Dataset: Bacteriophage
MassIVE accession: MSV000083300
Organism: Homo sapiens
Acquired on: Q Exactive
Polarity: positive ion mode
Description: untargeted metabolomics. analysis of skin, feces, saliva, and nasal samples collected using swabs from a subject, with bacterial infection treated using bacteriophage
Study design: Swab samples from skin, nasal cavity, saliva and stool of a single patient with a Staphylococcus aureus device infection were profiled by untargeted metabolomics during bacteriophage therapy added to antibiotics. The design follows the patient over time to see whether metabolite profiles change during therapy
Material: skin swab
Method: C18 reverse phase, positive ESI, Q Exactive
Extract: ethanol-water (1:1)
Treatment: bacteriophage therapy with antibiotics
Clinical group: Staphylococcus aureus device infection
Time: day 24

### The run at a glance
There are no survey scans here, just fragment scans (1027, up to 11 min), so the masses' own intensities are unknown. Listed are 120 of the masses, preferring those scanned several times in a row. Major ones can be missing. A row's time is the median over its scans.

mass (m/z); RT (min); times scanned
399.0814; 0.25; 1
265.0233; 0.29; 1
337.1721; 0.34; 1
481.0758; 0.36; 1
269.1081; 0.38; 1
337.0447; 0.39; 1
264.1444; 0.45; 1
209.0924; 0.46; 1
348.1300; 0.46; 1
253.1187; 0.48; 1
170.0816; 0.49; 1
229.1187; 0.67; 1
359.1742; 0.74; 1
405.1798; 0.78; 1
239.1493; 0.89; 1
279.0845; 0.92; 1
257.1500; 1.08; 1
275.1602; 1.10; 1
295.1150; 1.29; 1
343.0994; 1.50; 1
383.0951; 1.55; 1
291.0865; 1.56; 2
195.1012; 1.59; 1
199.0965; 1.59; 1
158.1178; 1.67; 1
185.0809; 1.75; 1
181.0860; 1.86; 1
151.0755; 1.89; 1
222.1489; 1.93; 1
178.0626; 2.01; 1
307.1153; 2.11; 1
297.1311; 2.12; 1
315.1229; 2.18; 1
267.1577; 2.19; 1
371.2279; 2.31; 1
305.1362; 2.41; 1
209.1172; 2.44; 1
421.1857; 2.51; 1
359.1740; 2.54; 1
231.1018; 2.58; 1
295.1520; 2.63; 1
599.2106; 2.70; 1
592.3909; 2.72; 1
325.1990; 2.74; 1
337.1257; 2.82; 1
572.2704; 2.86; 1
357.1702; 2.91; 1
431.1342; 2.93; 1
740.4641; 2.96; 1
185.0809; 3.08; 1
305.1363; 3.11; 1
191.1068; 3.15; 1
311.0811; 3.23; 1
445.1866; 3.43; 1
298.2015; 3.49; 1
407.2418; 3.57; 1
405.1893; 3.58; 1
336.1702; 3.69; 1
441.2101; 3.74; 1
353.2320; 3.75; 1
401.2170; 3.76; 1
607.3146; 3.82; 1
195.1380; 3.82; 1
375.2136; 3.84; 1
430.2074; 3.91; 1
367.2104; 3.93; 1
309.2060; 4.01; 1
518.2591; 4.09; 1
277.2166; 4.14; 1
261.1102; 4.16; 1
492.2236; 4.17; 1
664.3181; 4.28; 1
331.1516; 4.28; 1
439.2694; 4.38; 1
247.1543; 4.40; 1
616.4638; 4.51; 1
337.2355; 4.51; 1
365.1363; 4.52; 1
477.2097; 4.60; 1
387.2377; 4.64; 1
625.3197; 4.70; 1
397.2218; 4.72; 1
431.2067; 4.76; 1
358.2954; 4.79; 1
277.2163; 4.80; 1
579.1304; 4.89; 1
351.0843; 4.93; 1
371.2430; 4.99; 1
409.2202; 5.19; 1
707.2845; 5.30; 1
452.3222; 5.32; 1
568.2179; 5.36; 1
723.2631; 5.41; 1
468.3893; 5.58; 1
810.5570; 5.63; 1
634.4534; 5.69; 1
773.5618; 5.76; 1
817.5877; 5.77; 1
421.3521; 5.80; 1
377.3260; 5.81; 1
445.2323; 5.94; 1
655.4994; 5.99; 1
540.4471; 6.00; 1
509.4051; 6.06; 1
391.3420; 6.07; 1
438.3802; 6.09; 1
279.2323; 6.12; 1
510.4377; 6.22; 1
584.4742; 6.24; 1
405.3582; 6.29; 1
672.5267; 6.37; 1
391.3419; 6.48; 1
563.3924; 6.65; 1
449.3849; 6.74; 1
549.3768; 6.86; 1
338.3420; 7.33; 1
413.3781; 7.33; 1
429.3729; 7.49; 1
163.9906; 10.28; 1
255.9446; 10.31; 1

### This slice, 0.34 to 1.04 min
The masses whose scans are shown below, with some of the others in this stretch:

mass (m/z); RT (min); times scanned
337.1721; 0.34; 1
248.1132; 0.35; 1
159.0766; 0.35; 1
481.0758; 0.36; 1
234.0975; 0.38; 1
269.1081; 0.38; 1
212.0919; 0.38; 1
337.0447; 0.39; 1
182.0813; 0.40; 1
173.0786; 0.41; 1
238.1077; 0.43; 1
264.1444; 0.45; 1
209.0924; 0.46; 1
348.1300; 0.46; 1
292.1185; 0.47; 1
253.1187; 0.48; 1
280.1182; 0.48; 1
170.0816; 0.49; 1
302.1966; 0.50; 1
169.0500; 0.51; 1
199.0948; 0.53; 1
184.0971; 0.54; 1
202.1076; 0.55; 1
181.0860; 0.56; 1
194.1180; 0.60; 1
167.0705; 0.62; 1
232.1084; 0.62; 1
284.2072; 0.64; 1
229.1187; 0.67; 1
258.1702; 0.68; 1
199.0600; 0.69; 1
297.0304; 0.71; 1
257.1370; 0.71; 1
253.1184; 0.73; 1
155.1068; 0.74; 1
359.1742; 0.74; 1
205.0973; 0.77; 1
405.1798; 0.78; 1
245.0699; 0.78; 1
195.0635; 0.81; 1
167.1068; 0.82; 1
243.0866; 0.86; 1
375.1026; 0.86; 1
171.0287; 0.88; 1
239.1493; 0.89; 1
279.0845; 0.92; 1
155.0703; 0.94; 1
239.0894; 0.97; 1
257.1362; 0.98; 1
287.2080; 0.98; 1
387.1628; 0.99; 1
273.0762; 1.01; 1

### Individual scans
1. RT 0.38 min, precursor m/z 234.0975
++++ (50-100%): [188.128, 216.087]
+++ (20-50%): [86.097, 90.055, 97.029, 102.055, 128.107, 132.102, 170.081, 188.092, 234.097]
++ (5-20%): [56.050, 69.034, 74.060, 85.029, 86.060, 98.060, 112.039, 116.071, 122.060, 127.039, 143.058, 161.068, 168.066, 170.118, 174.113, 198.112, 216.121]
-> The ion is C9H16NO6+. (p = 1.00). Class: Carboxylic acids and derivatives.
Peak assignments:
- 56.050 C3H6N+
- 69.034 C4H5O+
- 74.060 C3H8NO+
- 85.029 C4H5O2+
- 86.060 C4H8NO+
- 86.097 C5H12N+
- 90.055 C3H8NO2+
- 97.029 C5H5O2+
- 98.060 C5H8NO+
- 102.055 C4H8NO2+
- 112.039 C5H6NO2+
- 116.071 C5H10NO2+
- 122.060 C7H8NO+
- 127.039 C6H7O3+
- 128.107 C7H14NO+
- 132.102 C6H14NO2+
- 168.066 C8H10NO3+
- 170.081 C8H12NO3+ (CH2O2 + H2O lost)
- 188.092 C8H14NO4+ (CH2O2 lost)
- 216.087 C9H14NO5+ (H2O lost)
- 234.097 C9H16NO6+ (precursor)

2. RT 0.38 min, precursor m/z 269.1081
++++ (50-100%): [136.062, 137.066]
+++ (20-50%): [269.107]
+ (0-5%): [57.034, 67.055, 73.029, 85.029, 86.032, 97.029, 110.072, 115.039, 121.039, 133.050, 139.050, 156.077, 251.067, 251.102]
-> Neutral losses: C5H8O4 to 137.066. No confident formula. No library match.

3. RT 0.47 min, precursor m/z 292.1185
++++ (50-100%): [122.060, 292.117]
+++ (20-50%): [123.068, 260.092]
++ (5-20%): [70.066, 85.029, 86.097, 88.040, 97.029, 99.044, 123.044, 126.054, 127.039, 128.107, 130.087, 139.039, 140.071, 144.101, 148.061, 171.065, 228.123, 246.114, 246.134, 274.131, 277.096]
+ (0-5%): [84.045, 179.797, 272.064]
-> The ion is C15H18NO5+. (p = 0.99).
Peak assignments:
- 70.066 C4H8N+
- 84.045 C4H6NO+
- 85.029 C4H5O2+
- 86.097 C5H12N+
- 88.040 C3H6NO2+
- 97.029 C5H5O2+
- 99.044 C5H7O2+
- 122.060 C7H8NO+
- 123.044 C7H7O2+
- 123.068 C7H9NO+•
- 126.054 C6H8NO2+
- 127.039 C6H7O3+
- 128.107 C7H14NO+
- 130.087 C6H12NO2+
- 139.039 C7H7O3+
- 140.071 C7H10NO2+
- 144.101 C7H14NO2+
- 148.061 C5H10NO4+
- 171.065 C8H11O4+
- 260.092 C14H14NO4+ (CH4O lost)
- 292.117 C15H18NO5+ (precursor)

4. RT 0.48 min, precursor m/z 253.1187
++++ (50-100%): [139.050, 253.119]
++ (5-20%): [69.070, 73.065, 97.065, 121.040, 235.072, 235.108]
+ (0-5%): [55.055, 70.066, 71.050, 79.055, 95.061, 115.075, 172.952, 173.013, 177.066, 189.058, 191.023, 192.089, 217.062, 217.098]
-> The ion is C12H17N2O4+. (p = 0.96).
Peak assignments:
- 69.070 C5H9+
- 73.065 C4H9O+
- 97.065 C6H9O+
- 121.040 C6H5N2O+
- 139.050 C6H7N2O2+
- 177.066 C9H9N2O2+ (C3H8O2 lost)
- 235.108 C12H15N2O3+ (H2O lost)
- 253.119 C12H17N2O4+ (precursor)

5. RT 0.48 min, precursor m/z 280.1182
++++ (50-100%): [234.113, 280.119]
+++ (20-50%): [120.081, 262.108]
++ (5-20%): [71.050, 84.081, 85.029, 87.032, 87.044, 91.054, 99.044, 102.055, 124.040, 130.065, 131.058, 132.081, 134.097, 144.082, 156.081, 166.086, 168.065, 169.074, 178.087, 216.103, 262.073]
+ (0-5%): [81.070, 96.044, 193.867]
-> The ion is C14H18NO5+. (p = 1.00).
Peak assignments:
- 71.050 C4H7O+
- 81.070 C6H9+
- 84.081 C5H10N+
- 85.029 C4H5O2+
- 87.044 C4H7O2+
- 91.054 C7H7+
- 96.044 C5H6NO+
- 99.044 C5H7O2+
- 102.055 C4H8NO2+
- 120.081 C8H10N+
- 124.040 C6H6NO2+
- 130.065 C9H8N+
- 132.081 C9H10N+
- 134.097 C9H12N+
- 144.082 C10H10N+
- 156.081 C11H10N+
- 166.086 C9H12NO2+
- 168.065 C8H10NO3+
- 169.074 C8H11NO3+•
- 178.087 C10H12NO2+
- 234.113 C13H16NO3+ (CH2O2 lost)
- 262.108 C14H16NO4+ (H2O lost)
- 280.119 C14H18NO5+ (precursor)

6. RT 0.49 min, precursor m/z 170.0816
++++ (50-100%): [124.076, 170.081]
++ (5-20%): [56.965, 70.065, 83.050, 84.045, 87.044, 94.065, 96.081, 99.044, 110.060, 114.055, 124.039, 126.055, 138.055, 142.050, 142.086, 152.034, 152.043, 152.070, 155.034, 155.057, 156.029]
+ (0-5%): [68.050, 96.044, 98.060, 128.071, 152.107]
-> The ion is C8H12NO3+. (p = 0.99).
Peak assignments:
- 68.050 C4H6N+
- 70.065 C4H8N+
- 83.050 C5H7O+ (C3H5NO2 lost)
- 84.045 C4H6NO+ (C4H6O2 lost)
- 87.044 C4H7O2+ (C4H5NO lost)
- 94.065 C6H8N+ (C2H4O3 lost)
- 96.044 C5H6NO+ (C3H6O2 lost)
- 96.081 C6H10N+ (C2H2O3 lost)
- 98.060 C5H8NO+ (C3H4O2 lost)
- 99.044 C5H7O2+ (C3H5NO lost)
- 110.060 C6H8NO+ (C2H4O2 lost)
- 114.055 C5H8NO2+ (C3H4O lost)
- 124.039 C6H6NO2+ (C2H6O lost)
- 124.076 C7H10NO+ (CH2O2 lost)
- 126.055 C6H8NO2+ (C2H4O lost)
- 128.071 C6H10NO2+ (C2H2O lost)
- 138.055 C7H8NO2+ (CH4O lost)
- 142.050 C6H8NO3+ (C2H4 lost)
- 142.086 C7H12NO2+ (CO lost)
- 152.070 C8H10NO2+ (H2O lost)
- 170.081 C8H12NO3+ (precursor)

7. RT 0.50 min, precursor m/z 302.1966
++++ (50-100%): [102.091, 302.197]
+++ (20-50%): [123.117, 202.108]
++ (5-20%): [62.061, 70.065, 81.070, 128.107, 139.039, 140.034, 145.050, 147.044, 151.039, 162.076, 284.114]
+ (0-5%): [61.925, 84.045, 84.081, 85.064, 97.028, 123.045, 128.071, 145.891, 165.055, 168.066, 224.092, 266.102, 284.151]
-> Likely formula C15H27NO5 ([M+H]+, ion C15H28NO5+). (p = 0.95).
Peak assignments:
- 62.061 C2H8NO+
- 70.065 C4H8N+
- 81.070 C6H9+
- 84.081 C5H10N+
- 85.064 C5H9O+
- 102.091 C5H12NO+
- 123.117 C9H15+
- 128.107 C7H14NO+
- 139.039 C7H7O3+
- 140.034 C6H6NO3+
- 145.050 C6H9O4+
- 147.044 C9H7O2+
- 151.039 C8H7O3+
- 162.076 C6H12NO4+
- 165.055 C9H9O3+
- 202.108 C9H16NO4+
- 302.197 C15H28NO5+ (precursor)

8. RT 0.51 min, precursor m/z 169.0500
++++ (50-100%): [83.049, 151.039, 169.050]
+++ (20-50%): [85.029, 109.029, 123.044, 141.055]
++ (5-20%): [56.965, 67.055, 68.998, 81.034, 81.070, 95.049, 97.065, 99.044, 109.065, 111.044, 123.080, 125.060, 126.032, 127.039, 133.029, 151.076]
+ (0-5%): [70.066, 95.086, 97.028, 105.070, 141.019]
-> The ion is C8H9O4+. (p = 1.00).
Peak assignments:
- 67.055 C5H7+
- 68.998 C3HO2+
- 81.034 C5H5O+ (C3H4O3 lost)
- 81.070 C6H9+ (C2O4 lost)
- 83.049 C5H7O+ (C3H2O3 lost)
- 85.029 C4H5O2+ (C4H4O2 lost)
- 95.049 C6H7O+ (C2H2O3 lost)
- 97.028 C5H5O2+ (C3H4O2 lost)
- 97.065 C6H9O+ (C2O3 lost)
- 99.044 C5H7O2+ (C3H2O2 lost)
- 109.029 C6H5O2+ (C2H4O2 lost)
- 111.044 C6H7O2+ (C2H2O2 lost)
- 123.044 C7H7O2+ (CH2O2 lost)
- 125.060 C7H9O2+ (CO2 lost)
- 126.032 C6H6O3+•
- 127.039 C6H7O3+ (C2H2O lost)
- 133.029 C8H5O2+ (2 H2O lost)
- 141.019 C6H5O4+ (C2H4 lost)
- 141.055 C7H9O3+ (CO lost)
- 151.039 C8H7O3+ (H2O lost)
- 169.050 C8H9O4+ (precursor)

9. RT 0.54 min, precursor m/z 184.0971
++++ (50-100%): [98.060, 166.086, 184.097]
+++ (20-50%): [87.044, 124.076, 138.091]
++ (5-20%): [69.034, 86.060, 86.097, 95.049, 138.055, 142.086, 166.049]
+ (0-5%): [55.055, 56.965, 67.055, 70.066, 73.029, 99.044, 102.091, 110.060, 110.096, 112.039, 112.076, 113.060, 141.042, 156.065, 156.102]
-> The ion is C9H14NO3+. (p = 1.00).
Peak assignments:
- 69.034 C4H5O+
- 86.060 C4H8NO+ (C5H6O2 lost)
- 86.097 C5H12N+ (C4H2O3 lost)
- 87.044 C4H7O2+ (C5H7NO lost)
- 95.049 C6H7O+ (C3H7NO2 lost)
- 98.060 C5H8NO+ (C4H6O2 lost)
- 99.044 C5H7O2+ (C4H7NO lost)
- 110.060 C6H8NO+ (C3H6O2 lost)
- 124.076 C7H10NO+ (C2H4O2 lost)
- 138.055 C7H8NO2+ (C2H6O lost)
- 138.091 C8H12NO+ (CH2O2 lost)
- 142.086 C7H12NO2+ (C2H2O lost)
- 166.086 C9H12NO2+ (H2O lost)
- 184.097 C9H14NO3+ (precursor)

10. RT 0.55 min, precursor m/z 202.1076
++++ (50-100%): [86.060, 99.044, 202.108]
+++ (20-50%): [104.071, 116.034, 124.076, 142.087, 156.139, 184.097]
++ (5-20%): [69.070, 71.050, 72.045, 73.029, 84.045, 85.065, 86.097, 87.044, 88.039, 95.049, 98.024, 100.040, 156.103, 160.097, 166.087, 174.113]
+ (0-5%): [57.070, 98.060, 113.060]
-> The ion is C9H16NO4+. (p = 1.00).
Peak assignments:
- 57.070 C4H9+
- 69.070 C5H9+
- 71.050 C4H7O+
- 72.045 C3H6NO+
- 73.029 C3H5O2+
- 84.045 C4H6NO+
- 85.065 C5H9O+
- 86.060 C4H8NO+
- 86.097 C5H12N+
- 87.044 C4H7O2+
- 88.039 C3H6NO2+
- 95.049 C6H7O+
- 98.024 C4H4NO2+
- 98.060 C5H8NO+
- 99.044 C5H7O2+
- 100.040 C4H6NO2+
- 104.071 C4H10NO2+ (C5H6O2 lost)
- 113.060 C6H9O2+ (C3H7NO2 lost)
- 116.034 C4H6NO3+ (C5H10O lost)
- 124.076 C7H10NO+ (C2H6O3 lost)
- 142.087 C7H12NO2+ (C2H4O2 lost)
- 156.103 C8H14NO2+ (CH2O2 lost)
- 160.097 C7H14NO3+ (C2H2O lost)
- 166.087 C9H12NO2+ (2 H2O lost)
- 174.113 C8H16NO3+ (CO lost)
- 184.097 C9H14NO3+ (H2O lost)
- 202.108 C9H16NO4+ (precursor)

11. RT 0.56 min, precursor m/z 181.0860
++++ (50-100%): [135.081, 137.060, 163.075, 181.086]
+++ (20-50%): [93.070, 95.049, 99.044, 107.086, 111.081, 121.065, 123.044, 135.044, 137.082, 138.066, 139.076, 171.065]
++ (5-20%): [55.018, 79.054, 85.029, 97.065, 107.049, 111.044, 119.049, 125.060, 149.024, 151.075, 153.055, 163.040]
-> The ion is C10H13O3+. (p = 1.00).
Peak assignments:
- 55.018 C3H3O+
- 79.054 C6H7+
- 85.029 C4H5O2+ (C6H8O lost)
- 93.070 C7H9+ (C3H4O3 lost)
- 95.049 C6H7O+ (C4H6O2 lost)
- 97.065 C6H9O+ (C4H4O2 lost)
- 99.044 C5H7O2+ (C5H6O lost)
- 107.049 C7H7O+ (C3H6O2 lost)
- 107.086 C8H11+ (C2H2O3 lost)
- 111.044 C6H7O2+ (C4H6O lost)
- 111.081 C7H11O+ (C3H2O2 lost)
- 119.049 C8H7O+ (C2H6O2 lost)
- 121.065 C8H9O+ (C2H4O2 lost)
- 123.044 C7H7O2+ (C3H6O lost)
- 125.060 C7H9O2+ (C3H4O lost)
- 135.044 C8H7O2+ (C2H6O lost)
- 135.081 C9H11O+ (CH2O2 lost)
- 137.060 C8H9O2+ (C2H4O lost)
- 139.076 C8H11O2+ (C2H2O lost)
- 151.075 C9H11O2+ (CH2O lost)
- 153.055 C8H9O3+ (C2H4 lost)
- 163.075 C10H11O2+ (H2O lost)
- 181.086 C10H13O3+ (precursor)

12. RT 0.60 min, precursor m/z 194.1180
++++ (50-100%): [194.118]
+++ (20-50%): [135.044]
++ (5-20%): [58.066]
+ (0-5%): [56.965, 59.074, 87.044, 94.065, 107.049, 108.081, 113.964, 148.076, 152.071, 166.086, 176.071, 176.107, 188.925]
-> Likely formula C11H16NO2 ([M]+, ion C11H16NO2+). (p = 0.86).
Possible structures for C11H16NO2 [M]+ (probability):
- (4-carboxyphenyl)methyl-trimethylazanium, C[N+](C)(C)Cc1ccc(C(=O)O)cc1, p=0.50
- (3-carboxyphenyl)methyl-trimethylazanium, C[N+](C)(C)Cc1cccc(C(=O)O)c1, p=0.06
- not listed, p=0.44
Peak assignments:
- 58.066 C3H8N+
- 107.049 C7H7O+ (C4H9NO lost)
- 108.081 C7H10N+ (C4H6O2 lost)
- 135.044 C8H7O2+ (C3H9N lost)
- 148.076 C9H10NO+ (C2H6O lost)
- 176.107 C11H14NO+ (H2O lost)
- 194.118 C11H16NO2+ (precursor)

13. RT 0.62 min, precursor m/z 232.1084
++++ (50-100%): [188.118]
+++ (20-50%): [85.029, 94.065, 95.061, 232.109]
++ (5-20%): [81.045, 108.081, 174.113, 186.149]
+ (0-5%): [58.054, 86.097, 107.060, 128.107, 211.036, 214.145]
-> The ion is C12H14N3O2+. (p = 0.98).
Peak assignments:
- 81.045 C4H5N2+
- 85.029 C4H5O2+
- 94.065 C6H8N+
- 95.061 C5H7N2+
- 107.060 C6H7N2+
- 108.081 C7H10N+
- 188.118 C11H14N3+ (CO2 lost)
- 232.109 C12H14N3O2+ (precursor)

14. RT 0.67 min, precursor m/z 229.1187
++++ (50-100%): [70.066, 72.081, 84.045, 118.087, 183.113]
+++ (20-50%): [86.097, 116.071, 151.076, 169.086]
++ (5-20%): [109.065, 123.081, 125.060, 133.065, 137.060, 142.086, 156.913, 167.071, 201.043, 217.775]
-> Likely formula C10H16N2O4 ([M+H]+, ion C10H17N2O4+). (p = 0.95).
Peak assignments:
- 70.066 C4H8N+
- 72.081 C4H10N+
- 84.045 C4H6NO+
- 86.097 C5H12N+
- 109.065 C7H9O+
- 116.071 C5H10NO2+
- 118.087 C5H12NO2+
- 123.081 C8H11O+
- 125.060 C7H9O2+
- 133.065 C9H9O+
- 137.060 C8H9O2+ (C2H8N2O2 lost)
- 142.086 C7H12NO2+ (C3H5NO2 lost)
- 151.076 C9H11O2+ (CH6N2O2 lost)
- 167.071 C9H11O3+ (CH6N2O lost)
- 169.086 C9H13O3+ (CH4N2O lost)
- 183.113 C9H15N2O2+ (CH2O2 lost)

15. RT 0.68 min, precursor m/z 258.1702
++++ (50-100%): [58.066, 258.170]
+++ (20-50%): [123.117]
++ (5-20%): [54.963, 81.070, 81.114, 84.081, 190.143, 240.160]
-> Likely formula C13H23NO4 ([M+H]+, ion C13H24NO4+). (p = 0.97).
Possible structures for C13H23NO4 [M+H]+ (probability):
- 4-oxo-4-(2,2,6,6-tetramethylpiperidin-4-yl)oxybutanoic acid, CC1(C)CC(OC(=O)CCC(=O)O)CC(C)(C)N1, p=0.39
- COC(=O)CC(=O)OC1CC(C)(C)NC(C)(C)C1, p=0.07
- not listed, p=0.54
Peak assignments:
- 58.066 C3H8N+
- 81.070 C6H9+
- 84.081 C5H10N+
- 123.117 C9H15+
- 240.160 C13H22NO3+ (H2O lost)
- 258.170 C13H24NO4+ (precursor)

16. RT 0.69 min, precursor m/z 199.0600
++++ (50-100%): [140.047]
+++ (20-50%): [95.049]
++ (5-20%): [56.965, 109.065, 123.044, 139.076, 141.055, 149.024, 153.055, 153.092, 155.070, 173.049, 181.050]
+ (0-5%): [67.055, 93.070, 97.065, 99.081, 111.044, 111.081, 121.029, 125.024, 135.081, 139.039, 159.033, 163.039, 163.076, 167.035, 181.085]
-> Tentative: Syringic acid (C9H10O5, [M+H]+), COc1cc(C(=O)O)cc(OC)c1O, or a close isomer.
Peak assignments:
- 67.055 C5H7+
- 95.049 C6H7O+
- 121.029 C7H5O2+ (C2H6O3 lost)
- 123.044 C7H7O2+ (C2H4O3 lost)
- 125.024 C6H5O3+ (C3H6O2 lost)
- 140.047 C7H8O3+•
- 149.024 C8H5O3+
- 155.070 C8H11O3+ (CO2 lost)
- 167.035 C8H7O4+ (CH4O lost)
- 181.050 C9H9O4+ (H2O lost)

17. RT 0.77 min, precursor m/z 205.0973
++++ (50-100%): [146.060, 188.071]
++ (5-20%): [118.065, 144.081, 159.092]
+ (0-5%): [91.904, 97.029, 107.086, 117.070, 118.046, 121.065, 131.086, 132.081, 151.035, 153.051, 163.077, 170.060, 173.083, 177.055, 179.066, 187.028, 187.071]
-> [M+H]+ of Tryptophan (C11H12N2O2); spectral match. NC(Cc1c[nH]c2ccccc12)C(=O)O Ambiguous: O=C(O)CNCc1c[nH]c2ccccc12 fits too.
Peak assignments:
- 118.065 C8H8N+ (C3H5NO2 lost)
- 132.081 C9H10N+ (C2H3NO2 lost)
- 144.081 C10H10N+ (CH3NO2 lost)
- 146.060 C9H8NO+ (C2H5NO lost)
- 159.092 C10H11N2+ (CH2O2 lost)
- 170.060 C11H8NO+ (H2O + NH3 lost)
- 188.071 C11H10NO2+ (NH3 lost)

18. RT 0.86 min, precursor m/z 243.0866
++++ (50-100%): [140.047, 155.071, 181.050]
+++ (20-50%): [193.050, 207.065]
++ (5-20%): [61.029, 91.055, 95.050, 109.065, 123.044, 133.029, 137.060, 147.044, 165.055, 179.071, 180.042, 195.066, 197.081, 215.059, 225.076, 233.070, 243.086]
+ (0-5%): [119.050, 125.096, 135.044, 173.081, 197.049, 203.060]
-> Likely formula C11H14O6 ([M+H]+, ion C11H15O6+). (p = 1.00).
Possible structures for C11H14O6 [M+H]+ (probability):
- 2,3-dihydroxy-1-(4-hydroxy-3,5-dimethoxyphenyl)propan-1-one, COc1cc(C(=O)C(O)CO)cc(OC)c1O, p=0.48
- methyl 2-hydroxy-2-(4-hydroxy-3,5-dimethoxyphenyl)acetate, COC(=O)C(O)c1cc(OC)c(O)c(OC)c1, p=0.04
- not listed, p=0.48
Peak assignments:
- 61.029 C2H5O2+
- 91.055 C7H7+
- 95.050 C6H7O+
- 109.065 C7H9O+
- 123.044 C7H7O2+
- 133.029 C8H5O2+
- 137.060 C8H9O2+
- 140.047 C7H8O3+•
- 147.044 C9H7O2+
- 155.071 C8H11O3+ (C3H4O3 lost)
- 165.055 C9H9O3+ (C2H6O3 lost)
- 179.071 C10H11O3+ (CH2O2 + H2O lost)
- 181.050 C9H9O4+ (C2H6O2 lost)
- 193.050 C10H9O4+
- 195.066 C10H11O4+ (CH4O2 lost)
- 197.081 C10H13O4+ (CH2O2 lost)
- 207.065 C11H11O4+ (2 H2O lost)
- 225.076 C11H13O5+ (H2O lost)
- 243.086 C11H15O6+ (precursor)

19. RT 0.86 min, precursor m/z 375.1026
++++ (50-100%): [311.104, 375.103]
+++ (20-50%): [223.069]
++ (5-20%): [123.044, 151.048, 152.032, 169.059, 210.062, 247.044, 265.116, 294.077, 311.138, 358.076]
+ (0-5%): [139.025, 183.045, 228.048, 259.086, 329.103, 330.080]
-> Likely formula C13H24N2O5S2 ([M+Na]+, ion C13H24N2NaO5S2+). (p = 0.92).
Peak assignments:
- 123.044 C7H7O2+
- 139.025 C4H11OS2+
- 151.048 C5H8N2NaO2+
- 152.032 C5H7NNaO3+
- 169.059 C5H10N2NaO3+
- 210.062 C7H16NO2S2+
- 223.069 C8H12N2NaO4+
- 228.048 C8H15NNaOS2+
- 247.044 C8H16NaO3S2+
- 265.116 C11H18N2NaO4+
- 311.104 C12H20N2NaO4S+ (CH4OS lost)
- 330.080 C12H21NNaO4S2+ (CH3NO lost)
- 358.076 C13H21NNaO5S2+ (NH3 lost)
- 375.103 C13H24N2NaO5S2+ (precursor)

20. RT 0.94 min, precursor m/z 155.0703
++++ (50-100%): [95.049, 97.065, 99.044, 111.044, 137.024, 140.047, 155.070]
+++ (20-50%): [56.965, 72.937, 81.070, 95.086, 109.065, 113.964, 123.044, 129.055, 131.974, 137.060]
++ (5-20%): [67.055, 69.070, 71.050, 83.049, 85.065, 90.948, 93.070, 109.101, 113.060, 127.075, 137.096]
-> Likely formula C8H10O3 ([M+H]+, ion C8H11O3+). (p = 0.94).
Peak assignments:
- 67.055 C5H7+ (C3H4O3 lost)
- 69.070 C5H9+ (C3H2O3 lost)
- 71.050 C4H7O+ (C4H4O2 lost)
- 81.070 C6H9+ (C2H2O3 lost)
- 83.049 C5H7O+ (C3H4O2 lost)
- 85.065 C5H9O+ (C3H2O2 lost)
- 93.070 C7H9+ (CH2O3 lost)
- 95.049 C6H7O+ (C2H4O2 lost)
- 97.065 C6H9O+ (C2H2O2 lost)
- 99.044 C5H7O2+ (C3H4O lost)
- 109.065 C7H9O+ (CH2O2 lost)
- 111.044 C6H7O2+ (C2H4O lost)
- 113.060 C6H9O2+ (C2H2O lost)
- 123.044 C7H7O2+ (CH4O lost)
- 127.075 C7H11O2+ (CO lost)
- 129.055 C6H9O3+ (C2H2 lost)
- 137.060 C8H9O2+ (H2O lost)
- 140.047 C7H8O3+•
- 155.070 C8H11O3+ (precursor)

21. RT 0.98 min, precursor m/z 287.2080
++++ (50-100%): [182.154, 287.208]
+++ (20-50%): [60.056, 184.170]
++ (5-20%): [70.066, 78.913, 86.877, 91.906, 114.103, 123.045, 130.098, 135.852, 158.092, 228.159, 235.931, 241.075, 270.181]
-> Likely formula C13H26N4O3 ([M+H]+, ion C13H27N4O3+). (p = 0.94).
Peak assignments:
- 70.066 C4H8N+
- 114.103 C5H12N3+
- 123.045 C7H7O2+
- 130.098 C5H12N3O+
- 158.092 C6H12N3O2+
- 182.154 C11H20NO+
- 184.170 C11H22NO+
- 270.181 C13H24N3O3+ (NH3 lost)
- 287.208 C13H27N4O3+ (precursor)

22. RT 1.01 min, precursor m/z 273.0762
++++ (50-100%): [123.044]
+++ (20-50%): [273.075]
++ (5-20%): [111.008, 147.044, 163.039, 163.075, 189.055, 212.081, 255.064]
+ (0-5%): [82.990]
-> The ion is C15H13O5+. (p = 1.00).
Peak assignments:
- 111.008 C5H3O3+
- 123.044 C7H7O2+
- 147.044 C9H7O2+
- 163.039 C9H7O3+
- 189.055 C11H9O3+ (C4H4O2 lost)
- 273.075 C15H13O5+ (precursor)

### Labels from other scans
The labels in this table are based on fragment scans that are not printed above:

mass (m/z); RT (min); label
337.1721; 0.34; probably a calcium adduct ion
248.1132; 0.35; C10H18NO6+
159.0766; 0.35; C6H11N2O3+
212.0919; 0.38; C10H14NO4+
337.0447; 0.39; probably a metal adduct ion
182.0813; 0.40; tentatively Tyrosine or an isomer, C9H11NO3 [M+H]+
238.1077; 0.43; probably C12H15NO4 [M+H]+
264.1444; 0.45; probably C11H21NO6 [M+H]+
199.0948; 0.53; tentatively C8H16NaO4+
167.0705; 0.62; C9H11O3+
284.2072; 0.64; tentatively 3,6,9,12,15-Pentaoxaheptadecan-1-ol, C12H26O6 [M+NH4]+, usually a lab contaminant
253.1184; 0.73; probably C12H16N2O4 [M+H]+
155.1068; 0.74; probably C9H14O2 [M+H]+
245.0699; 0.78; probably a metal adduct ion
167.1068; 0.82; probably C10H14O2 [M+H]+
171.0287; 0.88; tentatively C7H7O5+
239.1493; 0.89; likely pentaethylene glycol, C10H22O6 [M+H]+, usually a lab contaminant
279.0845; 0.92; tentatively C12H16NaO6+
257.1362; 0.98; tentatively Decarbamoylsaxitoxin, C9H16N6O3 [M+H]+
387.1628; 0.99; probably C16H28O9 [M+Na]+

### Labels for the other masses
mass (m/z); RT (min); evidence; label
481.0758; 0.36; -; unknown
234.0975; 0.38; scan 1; C9H16NO6+
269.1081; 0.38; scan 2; unknown
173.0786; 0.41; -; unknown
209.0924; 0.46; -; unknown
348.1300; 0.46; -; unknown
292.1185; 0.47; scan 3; C15H18NO5+
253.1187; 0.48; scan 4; C12H17N2O4+
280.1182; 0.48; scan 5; C14H18NO5+
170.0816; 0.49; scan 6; C8H12NO3+
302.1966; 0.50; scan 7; probably C15H27NO5 [M+H]+
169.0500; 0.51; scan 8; C8H9O4+
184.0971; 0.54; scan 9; C9H14NO3+
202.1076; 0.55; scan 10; C9H16NO4+
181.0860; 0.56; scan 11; C10H13O3+
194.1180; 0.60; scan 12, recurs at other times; probably C11H16NO2 [M]+ (perhaps background, or a peak's tail)
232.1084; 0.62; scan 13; C12H14N3O2+
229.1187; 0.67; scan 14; probably C10H16N2O4 [M+H]+
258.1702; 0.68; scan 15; probably C13H23NO4 [M+H]+
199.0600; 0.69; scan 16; tentatively Syringic acid or an isomer, C9H10O5 [M+H]+
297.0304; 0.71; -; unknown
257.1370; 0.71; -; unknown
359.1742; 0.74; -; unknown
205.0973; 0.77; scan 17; putatively Tryptophan or an isomer, C11H12N2O2 [M+H]+
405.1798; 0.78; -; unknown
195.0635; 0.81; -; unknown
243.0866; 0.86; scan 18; probably C11H14O6 [M+H]+
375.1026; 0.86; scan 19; probably C13H24N2O5S2 [M+Na]+
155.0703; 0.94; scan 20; probably C8H10O3 [M+H]+
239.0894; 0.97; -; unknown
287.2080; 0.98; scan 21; probably C13H26N4O3 [M+H]+
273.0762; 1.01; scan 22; C15H13O5+